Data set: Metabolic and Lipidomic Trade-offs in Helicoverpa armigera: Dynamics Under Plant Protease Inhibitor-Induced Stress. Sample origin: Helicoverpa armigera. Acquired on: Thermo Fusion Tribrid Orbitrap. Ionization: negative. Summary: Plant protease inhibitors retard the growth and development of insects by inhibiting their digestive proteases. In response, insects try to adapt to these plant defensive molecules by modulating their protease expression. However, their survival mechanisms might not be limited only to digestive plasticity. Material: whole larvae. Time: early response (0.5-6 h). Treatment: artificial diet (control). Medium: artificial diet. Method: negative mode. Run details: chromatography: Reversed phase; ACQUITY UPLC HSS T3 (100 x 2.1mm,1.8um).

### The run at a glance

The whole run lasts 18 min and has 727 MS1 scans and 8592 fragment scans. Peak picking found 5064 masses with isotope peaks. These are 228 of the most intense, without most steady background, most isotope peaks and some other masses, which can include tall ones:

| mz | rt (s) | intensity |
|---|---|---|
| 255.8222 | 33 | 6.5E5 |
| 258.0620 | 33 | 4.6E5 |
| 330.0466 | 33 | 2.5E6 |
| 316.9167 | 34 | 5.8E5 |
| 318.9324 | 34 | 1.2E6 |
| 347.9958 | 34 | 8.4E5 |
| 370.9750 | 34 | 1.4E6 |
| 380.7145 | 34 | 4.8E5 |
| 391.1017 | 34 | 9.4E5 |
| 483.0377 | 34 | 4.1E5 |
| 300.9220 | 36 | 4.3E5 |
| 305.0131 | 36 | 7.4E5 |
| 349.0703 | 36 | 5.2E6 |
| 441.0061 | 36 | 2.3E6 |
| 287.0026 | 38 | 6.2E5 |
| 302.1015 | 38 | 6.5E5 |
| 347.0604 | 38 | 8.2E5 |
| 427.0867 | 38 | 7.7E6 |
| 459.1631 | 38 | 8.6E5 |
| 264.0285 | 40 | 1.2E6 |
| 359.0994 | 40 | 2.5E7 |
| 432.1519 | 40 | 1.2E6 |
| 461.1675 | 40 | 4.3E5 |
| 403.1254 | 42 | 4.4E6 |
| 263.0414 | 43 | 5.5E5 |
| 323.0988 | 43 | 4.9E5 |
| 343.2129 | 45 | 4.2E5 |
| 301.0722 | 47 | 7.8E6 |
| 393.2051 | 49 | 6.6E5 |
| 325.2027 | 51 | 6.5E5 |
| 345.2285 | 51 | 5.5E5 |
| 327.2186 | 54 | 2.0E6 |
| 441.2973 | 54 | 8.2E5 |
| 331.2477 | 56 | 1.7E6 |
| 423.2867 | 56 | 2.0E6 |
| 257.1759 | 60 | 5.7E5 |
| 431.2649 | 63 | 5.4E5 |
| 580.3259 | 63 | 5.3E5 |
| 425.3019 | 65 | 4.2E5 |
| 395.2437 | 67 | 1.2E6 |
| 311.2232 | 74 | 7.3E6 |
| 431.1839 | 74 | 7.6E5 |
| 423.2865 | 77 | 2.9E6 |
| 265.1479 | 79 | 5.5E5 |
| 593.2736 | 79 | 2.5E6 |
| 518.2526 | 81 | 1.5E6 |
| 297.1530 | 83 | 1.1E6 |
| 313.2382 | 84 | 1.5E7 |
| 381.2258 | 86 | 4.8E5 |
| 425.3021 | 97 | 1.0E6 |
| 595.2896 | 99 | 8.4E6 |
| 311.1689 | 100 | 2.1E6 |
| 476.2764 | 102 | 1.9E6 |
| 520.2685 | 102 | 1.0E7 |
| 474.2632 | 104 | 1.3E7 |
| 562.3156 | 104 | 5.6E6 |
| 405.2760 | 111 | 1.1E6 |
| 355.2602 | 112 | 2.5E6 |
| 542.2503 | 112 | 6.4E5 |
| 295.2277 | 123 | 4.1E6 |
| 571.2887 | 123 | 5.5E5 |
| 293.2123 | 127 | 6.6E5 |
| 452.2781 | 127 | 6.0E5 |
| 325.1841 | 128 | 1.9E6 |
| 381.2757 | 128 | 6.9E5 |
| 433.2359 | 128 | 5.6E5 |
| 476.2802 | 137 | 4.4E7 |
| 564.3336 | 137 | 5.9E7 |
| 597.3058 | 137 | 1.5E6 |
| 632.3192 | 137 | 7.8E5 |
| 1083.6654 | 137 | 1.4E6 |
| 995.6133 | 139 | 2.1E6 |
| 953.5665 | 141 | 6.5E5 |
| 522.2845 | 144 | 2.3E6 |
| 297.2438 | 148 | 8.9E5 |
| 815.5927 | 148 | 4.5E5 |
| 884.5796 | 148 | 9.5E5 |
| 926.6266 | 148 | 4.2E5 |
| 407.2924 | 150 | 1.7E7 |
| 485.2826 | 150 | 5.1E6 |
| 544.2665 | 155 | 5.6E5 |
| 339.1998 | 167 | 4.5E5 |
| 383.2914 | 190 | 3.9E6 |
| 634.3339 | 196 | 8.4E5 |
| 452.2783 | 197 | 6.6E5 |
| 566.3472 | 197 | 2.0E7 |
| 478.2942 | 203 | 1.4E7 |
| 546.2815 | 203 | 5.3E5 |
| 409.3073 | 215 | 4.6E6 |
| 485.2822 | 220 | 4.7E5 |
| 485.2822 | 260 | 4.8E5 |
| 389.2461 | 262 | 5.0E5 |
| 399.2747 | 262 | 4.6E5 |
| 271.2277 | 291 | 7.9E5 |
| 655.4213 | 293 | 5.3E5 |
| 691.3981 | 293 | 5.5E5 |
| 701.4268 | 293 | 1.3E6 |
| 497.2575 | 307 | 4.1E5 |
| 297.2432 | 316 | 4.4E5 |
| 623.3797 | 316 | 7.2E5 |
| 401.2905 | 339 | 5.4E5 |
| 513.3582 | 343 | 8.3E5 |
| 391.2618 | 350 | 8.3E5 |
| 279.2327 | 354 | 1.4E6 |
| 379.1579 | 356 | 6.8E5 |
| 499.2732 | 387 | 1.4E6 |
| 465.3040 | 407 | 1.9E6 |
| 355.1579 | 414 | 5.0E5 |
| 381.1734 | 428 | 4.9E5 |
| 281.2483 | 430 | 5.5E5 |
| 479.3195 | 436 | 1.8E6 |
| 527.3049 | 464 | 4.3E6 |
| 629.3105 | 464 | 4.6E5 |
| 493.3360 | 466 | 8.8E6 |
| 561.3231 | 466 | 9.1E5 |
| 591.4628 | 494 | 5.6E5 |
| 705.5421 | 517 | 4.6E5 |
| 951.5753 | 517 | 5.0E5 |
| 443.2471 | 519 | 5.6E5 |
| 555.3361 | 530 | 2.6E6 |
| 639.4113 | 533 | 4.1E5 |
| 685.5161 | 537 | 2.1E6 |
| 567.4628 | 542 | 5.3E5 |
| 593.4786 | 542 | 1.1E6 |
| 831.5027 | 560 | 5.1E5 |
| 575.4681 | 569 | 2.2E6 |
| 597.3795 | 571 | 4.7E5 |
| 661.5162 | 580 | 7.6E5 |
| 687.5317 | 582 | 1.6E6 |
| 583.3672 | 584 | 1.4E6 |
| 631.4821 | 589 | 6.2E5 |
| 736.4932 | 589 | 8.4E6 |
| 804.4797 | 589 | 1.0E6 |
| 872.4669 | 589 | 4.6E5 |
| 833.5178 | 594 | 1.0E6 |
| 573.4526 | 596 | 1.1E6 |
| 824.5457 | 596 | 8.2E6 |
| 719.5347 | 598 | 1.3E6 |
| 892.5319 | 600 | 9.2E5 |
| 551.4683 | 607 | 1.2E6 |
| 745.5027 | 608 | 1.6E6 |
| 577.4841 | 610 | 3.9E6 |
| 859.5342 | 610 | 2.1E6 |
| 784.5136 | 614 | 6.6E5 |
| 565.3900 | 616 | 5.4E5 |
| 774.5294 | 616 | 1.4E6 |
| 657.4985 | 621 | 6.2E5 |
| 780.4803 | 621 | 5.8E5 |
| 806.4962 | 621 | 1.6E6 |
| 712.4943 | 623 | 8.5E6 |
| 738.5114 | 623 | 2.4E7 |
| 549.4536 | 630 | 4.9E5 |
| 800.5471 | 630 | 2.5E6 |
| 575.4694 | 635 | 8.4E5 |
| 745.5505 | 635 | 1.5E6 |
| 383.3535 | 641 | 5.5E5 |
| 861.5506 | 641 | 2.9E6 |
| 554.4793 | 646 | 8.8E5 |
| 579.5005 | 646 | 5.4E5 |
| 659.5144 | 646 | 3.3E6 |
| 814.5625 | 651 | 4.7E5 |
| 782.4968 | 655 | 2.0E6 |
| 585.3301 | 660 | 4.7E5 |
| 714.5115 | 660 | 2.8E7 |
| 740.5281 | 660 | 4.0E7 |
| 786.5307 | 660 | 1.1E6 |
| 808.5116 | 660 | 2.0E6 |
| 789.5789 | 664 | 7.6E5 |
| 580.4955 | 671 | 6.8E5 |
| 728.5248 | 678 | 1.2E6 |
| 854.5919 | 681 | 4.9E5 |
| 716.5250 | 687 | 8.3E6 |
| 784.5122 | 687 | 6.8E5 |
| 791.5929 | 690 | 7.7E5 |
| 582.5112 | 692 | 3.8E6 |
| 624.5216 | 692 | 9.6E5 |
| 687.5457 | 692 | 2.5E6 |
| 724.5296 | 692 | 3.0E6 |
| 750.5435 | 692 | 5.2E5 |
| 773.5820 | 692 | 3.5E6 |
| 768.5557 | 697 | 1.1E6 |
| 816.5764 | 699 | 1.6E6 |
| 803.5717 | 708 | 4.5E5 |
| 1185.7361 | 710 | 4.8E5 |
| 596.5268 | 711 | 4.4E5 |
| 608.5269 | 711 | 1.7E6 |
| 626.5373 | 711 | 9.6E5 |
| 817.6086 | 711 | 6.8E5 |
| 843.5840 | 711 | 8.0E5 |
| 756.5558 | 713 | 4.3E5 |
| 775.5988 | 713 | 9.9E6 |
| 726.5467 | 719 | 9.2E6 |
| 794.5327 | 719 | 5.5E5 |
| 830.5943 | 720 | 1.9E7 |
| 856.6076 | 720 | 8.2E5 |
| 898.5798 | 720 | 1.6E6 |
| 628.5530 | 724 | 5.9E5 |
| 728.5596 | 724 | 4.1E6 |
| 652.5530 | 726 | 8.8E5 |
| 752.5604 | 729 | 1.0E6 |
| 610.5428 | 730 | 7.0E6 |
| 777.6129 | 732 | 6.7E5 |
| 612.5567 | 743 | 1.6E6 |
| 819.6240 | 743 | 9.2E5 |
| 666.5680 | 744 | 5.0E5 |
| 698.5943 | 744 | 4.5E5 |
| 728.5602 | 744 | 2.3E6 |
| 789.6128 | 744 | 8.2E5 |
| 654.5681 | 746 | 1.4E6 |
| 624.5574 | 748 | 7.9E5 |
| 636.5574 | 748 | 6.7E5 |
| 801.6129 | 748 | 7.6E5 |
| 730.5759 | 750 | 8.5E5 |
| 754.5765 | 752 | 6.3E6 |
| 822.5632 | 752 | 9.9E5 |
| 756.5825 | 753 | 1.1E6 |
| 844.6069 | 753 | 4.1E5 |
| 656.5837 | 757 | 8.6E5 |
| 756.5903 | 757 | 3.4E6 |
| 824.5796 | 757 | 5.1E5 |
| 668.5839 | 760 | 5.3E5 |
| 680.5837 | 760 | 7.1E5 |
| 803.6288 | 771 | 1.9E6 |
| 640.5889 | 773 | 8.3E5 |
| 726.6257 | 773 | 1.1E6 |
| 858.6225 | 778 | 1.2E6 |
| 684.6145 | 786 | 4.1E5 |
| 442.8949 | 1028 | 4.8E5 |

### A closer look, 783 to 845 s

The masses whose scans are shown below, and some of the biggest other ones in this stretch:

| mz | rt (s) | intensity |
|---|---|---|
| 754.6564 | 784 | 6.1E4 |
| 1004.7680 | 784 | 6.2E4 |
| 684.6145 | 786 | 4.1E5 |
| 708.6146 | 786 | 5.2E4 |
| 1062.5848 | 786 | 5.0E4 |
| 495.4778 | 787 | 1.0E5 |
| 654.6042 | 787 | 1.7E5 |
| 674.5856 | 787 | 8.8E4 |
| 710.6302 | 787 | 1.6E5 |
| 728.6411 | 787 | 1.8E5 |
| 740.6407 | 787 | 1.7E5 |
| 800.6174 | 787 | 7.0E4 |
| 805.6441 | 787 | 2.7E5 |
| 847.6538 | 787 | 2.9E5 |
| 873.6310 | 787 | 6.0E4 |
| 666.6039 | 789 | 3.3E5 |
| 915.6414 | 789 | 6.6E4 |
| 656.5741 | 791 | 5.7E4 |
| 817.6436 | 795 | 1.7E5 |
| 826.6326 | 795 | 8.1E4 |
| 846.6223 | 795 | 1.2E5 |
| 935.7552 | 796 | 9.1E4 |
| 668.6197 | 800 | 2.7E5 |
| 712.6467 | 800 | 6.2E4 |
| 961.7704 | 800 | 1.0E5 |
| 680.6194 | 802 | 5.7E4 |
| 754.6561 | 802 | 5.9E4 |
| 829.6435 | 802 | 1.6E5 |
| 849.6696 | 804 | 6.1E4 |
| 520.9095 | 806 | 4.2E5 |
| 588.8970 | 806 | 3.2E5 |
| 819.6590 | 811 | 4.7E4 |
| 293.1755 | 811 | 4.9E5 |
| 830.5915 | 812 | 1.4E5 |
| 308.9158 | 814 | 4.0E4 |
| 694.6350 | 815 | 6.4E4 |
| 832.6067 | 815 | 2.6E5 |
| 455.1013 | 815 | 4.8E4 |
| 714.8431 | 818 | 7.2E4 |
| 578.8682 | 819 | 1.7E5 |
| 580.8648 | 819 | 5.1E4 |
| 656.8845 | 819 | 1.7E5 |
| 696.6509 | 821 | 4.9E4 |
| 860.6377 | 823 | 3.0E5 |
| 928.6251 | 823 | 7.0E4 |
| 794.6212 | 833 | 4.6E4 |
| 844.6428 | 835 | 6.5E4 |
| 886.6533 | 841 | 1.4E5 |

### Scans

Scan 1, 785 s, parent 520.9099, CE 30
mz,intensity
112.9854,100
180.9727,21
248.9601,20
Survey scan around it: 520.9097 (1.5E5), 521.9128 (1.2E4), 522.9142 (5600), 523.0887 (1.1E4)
Likely inorganic or metal-containing ion.

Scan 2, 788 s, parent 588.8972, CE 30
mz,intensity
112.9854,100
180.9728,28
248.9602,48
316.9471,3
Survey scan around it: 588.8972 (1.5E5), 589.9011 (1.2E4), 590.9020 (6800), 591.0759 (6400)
Likely inorganic or metal-containing ion.

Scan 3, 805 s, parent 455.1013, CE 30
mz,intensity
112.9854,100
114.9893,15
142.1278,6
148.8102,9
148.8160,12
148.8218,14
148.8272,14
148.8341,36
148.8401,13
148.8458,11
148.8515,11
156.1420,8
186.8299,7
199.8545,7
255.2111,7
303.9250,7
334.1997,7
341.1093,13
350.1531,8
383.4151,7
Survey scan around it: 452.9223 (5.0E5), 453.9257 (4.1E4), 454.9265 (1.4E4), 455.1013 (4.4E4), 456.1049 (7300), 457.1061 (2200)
Probably not a sample metabolite as such: magnesium adduct ion, MgC16H24O12Na-.

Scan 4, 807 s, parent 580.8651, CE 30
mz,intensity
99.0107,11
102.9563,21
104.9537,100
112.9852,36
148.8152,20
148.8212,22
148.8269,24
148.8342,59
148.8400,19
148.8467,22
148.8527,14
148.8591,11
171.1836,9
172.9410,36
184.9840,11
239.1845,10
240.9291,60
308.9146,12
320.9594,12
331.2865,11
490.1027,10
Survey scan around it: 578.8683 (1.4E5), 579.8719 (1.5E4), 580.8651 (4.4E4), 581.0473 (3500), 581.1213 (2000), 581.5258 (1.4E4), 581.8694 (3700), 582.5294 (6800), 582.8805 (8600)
Likely inorganic or metal-containing ion.

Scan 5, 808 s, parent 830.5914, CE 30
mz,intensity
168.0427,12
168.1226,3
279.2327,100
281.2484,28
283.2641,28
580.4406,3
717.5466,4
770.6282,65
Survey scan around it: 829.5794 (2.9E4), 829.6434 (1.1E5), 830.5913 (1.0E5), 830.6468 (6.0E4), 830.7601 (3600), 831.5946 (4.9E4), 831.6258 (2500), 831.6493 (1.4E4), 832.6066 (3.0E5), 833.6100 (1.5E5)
Likely formula C44H84NO8P ([M+HCOO]-, ion C45H85NO10P-). Likely class: Glycerophospholipids.
Peaks:
- m/z 168.0427 C4H11NO4P-
- m/z 279.2327 C18H31O2-
- m/z 281.2484 C18H33O2-
- m/z 283.2641 C18H35O2-

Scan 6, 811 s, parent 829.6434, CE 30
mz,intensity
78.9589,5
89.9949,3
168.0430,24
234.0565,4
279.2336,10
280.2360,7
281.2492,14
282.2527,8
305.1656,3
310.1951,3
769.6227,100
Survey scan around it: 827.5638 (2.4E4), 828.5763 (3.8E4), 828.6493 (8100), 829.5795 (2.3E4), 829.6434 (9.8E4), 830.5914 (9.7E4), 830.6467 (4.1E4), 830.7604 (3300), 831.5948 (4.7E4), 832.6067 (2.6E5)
sphingomyelin; SM 40:2;O2; C45H89N2O6P; [M+HCOO]-. Only the total of carbons and double bonds is known.
Peaks:
- m/z 78.9589 O3P-
- m/z 168.0430 C4H11NO4P-
- m/z 279.2336 C18H31O2-
- m/z 281.2492 C18H33O2-
- m/z 769.6227 C44H86N2O6P- (C2H4O2 lost)

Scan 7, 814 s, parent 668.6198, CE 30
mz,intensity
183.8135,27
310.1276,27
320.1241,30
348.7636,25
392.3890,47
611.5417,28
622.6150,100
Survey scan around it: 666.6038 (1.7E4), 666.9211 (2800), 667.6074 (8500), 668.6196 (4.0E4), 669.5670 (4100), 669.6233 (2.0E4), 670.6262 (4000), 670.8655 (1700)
Composition C41H82NO5-; not identified further. Likely class: Sphingolipids.
Peaks:
- m/z 392.3890 C26H50NO-
- m/z 622.6150 C40H80NO3- (CH2O2 lost)

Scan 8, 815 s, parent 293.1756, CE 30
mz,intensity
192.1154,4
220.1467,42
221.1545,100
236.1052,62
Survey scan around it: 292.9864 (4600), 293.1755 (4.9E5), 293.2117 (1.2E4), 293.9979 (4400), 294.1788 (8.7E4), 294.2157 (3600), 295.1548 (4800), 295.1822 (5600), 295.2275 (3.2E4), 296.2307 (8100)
The ion is best explained as C17H25O4-.
Peaks:
- m/z 220.1467 C14H20O2-•
- m/z 221.1545 C14H21O2- (C3H4O2 lost)
- m/z 236.1052 C13H16O4-•

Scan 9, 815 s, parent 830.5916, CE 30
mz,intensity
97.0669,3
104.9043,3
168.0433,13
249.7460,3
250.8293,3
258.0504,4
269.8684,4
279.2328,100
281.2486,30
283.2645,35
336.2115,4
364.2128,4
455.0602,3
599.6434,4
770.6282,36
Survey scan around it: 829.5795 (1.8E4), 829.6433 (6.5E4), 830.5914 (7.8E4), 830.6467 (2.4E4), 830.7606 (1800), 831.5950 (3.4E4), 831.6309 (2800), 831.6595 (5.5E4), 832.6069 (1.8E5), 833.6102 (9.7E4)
Likely formula C44H84NO8P ([M+HCOO]-, ion C45H85NO10P-). Likely class: Glycerophospholipids.
Peaks:
- m/z 168.0433 C4H11NO4P-
- m/z 279.2328 C18H31O2-
- m/z 281.2486 C18H33O2-
- m/z 283.2645 C18H35O2-

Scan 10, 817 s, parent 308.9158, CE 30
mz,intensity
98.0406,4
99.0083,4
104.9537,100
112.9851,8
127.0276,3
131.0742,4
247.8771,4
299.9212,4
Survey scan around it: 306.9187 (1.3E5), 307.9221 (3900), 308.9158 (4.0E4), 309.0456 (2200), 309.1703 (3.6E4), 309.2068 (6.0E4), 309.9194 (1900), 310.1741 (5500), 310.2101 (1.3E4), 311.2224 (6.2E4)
Likely inorganic or metal-containing ion. The spectrum may be mixed.

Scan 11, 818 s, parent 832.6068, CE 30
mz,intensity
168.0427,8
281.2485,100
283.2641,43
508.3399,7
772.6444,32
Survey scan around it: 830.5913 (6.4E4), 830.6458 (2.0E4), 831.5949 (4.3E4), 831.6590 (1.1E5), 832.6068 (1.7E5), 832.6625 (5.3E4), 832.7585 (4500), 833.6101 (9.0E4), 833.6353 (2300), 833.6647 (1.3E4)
Lipid PC 36:1 (C44H86NO8P, [M+HCOO]-); chains and positions are not fixed.
Peaks:
- m/z 168.0427 C4H11NO4P-
- m/z 281.2485 C18H33O2-
- m/z 283.2641 C18H35O2-
- m/z 508.3399 C25H51NO7P-

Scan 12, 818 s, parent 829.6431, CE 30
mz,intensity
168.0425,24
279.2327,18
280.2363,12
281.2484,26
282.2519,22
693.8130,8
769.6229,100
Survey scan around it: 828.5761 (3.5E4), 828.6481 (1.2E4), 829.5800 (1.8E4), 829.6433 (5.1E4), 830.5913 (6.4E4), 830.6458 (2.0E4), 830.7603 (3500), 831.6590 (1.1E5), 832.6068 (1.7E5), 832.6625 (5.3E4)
Lipid: SM 40:2;O2 (C45H89N2O6P, [M+HCOO]-). Only the total of carbons and double bonds is known.
Peaks:
- m/z 168.0425 C4H11NO4P-
- m/z 279.2327 C18H31O2-
- m/z 281.2484 C18H33O2-
- m/z 769.6229 C44H86N2O6P- (C2H4O2 lost)

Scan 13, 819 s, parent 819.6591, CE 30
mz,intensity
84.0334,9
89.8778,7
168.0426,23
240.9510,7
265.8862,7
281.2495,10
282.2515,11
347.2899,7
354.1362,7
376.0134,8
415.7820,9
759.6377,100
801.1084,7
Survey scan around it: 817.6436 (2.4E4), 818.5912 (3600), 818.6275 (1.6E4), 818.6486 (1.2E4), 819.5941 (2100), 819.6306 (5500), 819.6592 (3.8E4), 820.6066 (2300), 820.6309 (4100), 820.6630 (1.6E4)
Level 3: SM 39:0;O2 | C44H91N2O6P | [M+HCOO]-.
Peaks:
- m/z 168.0426 C4H11NO4P-
- m/z 281.2495 C18H33O2-
- m/z 347.2899 C18H39N2O4-
- m/z 759.6377 C43H88N2O6P- (C2H4O2 lost)

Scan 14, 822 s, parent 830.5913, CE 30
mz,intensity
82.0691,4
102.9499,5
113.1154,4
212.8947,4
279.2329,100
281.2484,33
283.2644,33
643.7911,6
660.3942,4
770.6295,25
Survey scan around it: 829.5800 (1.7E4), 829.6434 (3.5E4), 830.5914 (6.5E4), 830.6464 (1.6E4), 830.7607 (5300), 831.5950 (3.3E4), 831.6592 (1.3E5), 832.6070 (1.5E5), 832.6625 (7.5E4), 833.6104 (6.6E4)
Composition C45H85NO10P-; not identified further. Likely class: Glycerophospholipids.
Peaks:
- m/z 279.2329 C18H31O2-
- m/z 281.2484 C18H33O2-
- m/z 283.2644 C18H35O2-

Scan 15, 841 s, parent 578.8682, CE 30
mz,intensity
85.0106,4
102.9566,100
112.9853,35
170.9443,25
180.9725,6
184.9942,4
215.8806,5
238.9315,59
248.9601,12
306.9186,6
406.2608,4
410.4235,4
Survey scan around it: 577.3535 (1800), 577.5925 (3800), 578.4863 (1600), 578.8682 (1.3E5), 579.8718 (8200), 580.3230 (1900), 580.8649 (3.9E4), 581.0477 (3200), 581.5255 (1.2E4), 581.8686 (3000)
Likely inorganic or metal-containing ion.

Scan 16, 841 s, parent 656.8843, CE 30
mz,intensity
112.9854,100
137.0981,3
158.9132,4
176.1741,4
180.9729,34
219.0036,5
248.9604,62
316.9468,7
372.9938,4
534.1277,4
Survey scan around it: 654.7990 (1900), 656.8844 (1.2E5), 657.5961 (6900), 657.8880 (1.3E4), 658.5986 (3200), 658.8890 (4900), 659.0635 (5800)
Likely inorganic or metal-containing ion.

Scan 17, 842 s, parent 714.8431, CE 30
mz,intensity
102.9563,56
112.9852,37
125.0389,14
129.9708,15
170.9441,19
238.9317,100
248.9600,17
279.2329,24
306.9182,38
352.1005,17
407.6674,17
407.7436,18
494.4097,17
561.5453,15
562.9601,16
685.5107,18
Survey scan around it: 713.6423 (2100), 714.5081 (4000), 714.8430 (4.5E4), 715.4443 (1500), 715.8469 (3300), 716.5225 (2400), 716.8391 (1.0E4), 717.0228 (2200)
Probably not a sample metabolite as such: salt cluster ion, C10H10O20ClNa10-.

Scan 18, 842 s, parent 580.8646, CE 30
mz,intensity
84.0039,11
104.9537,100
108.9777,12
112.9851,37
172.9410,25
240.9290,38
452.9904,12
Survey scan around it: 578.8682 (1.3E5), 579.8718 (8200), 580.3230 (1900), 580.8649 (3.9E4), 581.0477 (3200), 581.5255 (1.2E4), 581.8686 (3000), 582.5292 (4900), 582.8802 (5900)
Likely inorganic or metal-containing ion.

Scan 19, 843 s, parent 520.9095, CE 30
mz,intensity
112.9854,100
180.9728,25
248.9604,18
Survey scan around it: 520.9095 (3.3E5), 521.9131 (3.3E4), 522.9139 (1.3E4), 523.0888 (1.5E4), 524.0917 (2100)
Likely inorganic or metal-containing ion.

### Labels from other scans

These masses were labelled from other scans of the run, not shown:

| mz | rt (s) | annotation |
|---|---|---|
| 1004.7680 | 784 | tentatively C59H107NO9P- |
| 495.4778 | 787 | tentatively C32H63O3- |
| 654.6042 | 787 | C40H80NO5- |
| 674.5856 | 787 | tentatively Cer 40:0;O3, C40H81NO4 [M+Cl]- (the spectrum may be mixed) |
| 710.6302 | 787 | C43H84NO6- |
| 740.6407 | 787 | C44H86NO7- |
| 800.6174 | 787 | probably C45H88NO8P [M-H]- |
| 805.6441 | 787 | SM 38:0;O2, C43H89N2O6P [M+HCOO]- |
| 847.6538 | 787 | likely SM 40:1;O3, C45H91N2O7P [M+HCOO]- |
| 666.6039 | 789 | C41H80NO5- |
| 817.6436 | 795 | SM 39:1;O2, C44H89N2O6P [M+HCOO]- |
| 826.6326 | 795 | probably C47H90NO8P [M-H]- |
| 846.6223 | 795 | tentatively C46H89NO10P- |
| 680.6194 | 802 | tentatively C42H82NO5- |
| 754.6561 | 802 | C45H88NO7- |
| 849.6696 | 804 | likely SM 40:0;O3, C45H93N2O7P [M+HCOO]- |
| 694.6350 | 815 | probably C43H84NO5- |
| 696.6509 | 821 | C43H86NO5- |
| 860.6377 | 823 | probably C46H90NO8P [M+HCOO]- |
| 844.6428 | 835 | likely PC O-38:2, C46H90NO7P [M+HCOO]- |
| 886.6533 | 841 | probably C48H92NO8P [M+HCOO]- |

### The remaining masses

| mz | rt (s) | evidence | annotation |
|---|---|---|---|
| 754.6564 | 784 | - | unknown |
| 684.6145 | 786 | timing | probably [M+HCOO]- of the molecule that gives 674.5856 (tentatively Cer 40:0;O3) |
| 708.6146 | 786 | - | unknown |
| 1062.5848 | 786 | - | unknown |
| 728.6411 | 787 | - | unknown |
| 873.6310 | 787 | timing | probably [M+HCOO+HCOONa]- of the molecule that gives 805.6441 (SM 38:0;O2) |
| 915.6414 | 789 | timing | probably [M+HCOO+HCOONa]- of the molecule that gives 847.6538 (likely SM 40:1;O3) |
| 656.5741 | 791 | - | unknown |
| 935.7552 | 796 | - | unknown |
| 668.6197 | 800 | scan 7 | C41H82NO5- |
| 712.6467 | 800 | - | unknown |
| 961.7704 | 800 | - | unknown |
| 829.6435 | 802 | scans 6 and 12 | SM 40:2;O2, C45H89N2O6P [M+HCOO]- |
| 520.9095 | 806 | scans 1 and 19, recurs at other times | probably an inorganic or metal-containing ion (perhaps background, or a peak's tail) |
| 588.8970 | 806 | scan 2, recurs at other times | probably an inorganic or metal-containing ion (perhaps background, or a peak's tail) |
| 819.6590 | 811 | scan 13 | SM 39:0;O2, C44H91N2O6P [M+HCOO]- |
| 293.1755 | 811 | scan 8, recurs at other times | C17H25O4- (perhaps background, or a peak's tail) |
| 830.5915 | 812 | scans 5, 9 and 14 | probably C44H84NO8P [M+HCOO]- |
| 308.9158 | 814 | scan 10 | probably an inorganic or metal-containing ion |
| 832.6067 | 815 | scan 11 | PC 36:1, C44H86NO8P [M+HCOO]- |
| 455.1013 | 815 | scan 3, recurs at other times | probably a magnesium adduct ion (perhaps background, or a peak's tail) |
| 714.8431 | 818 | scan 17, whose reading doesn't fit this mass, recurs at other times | unknown (perhaps background, or a peak's tail) |
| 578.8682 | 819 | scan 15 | probably an inorganic or metal-containing ion |
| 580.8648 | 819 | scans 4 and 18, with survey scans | probably an isotope peak of 578.8682 |
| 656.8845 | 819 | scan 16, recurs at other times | probably an inorganic or metal-containing ion (perhaps background, or a peak's tail) |
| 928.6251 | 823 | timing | probably [M+HCOO+HCOONa]- of the molecule that gives 860.6377 (C46H90NO8P) |
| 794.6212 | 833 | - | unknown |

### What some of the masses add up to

- At 787 s, 2 masses probably come from one molecule, likely SM 40:1;O3 (C45H91N2O7P): 847.6538 [M+HCOO]- and 915.6414 [M+HCOO+HCOONa]-.
- At 787 s, 2 masses probably come from one molecule, SM 38:0;O2 (C43H89N2O6P): 805.6441 [M+HCOO]- and 873.6310 [M+HCOO+HCOONa]-.
- At 787 s, 2 masses probably come from one molecule, tentatively Cer 40:0;O3 (C40H81NO4): 674.5856 [M+Cl]- and 684.6145 [M+HCOO]-.
- At 823 s, 2 masses probably come from one molecule, C46H90NO8P: 860.6377 [M+HCOO]- and 928.6251 [M+HCOO+HCOONa]-.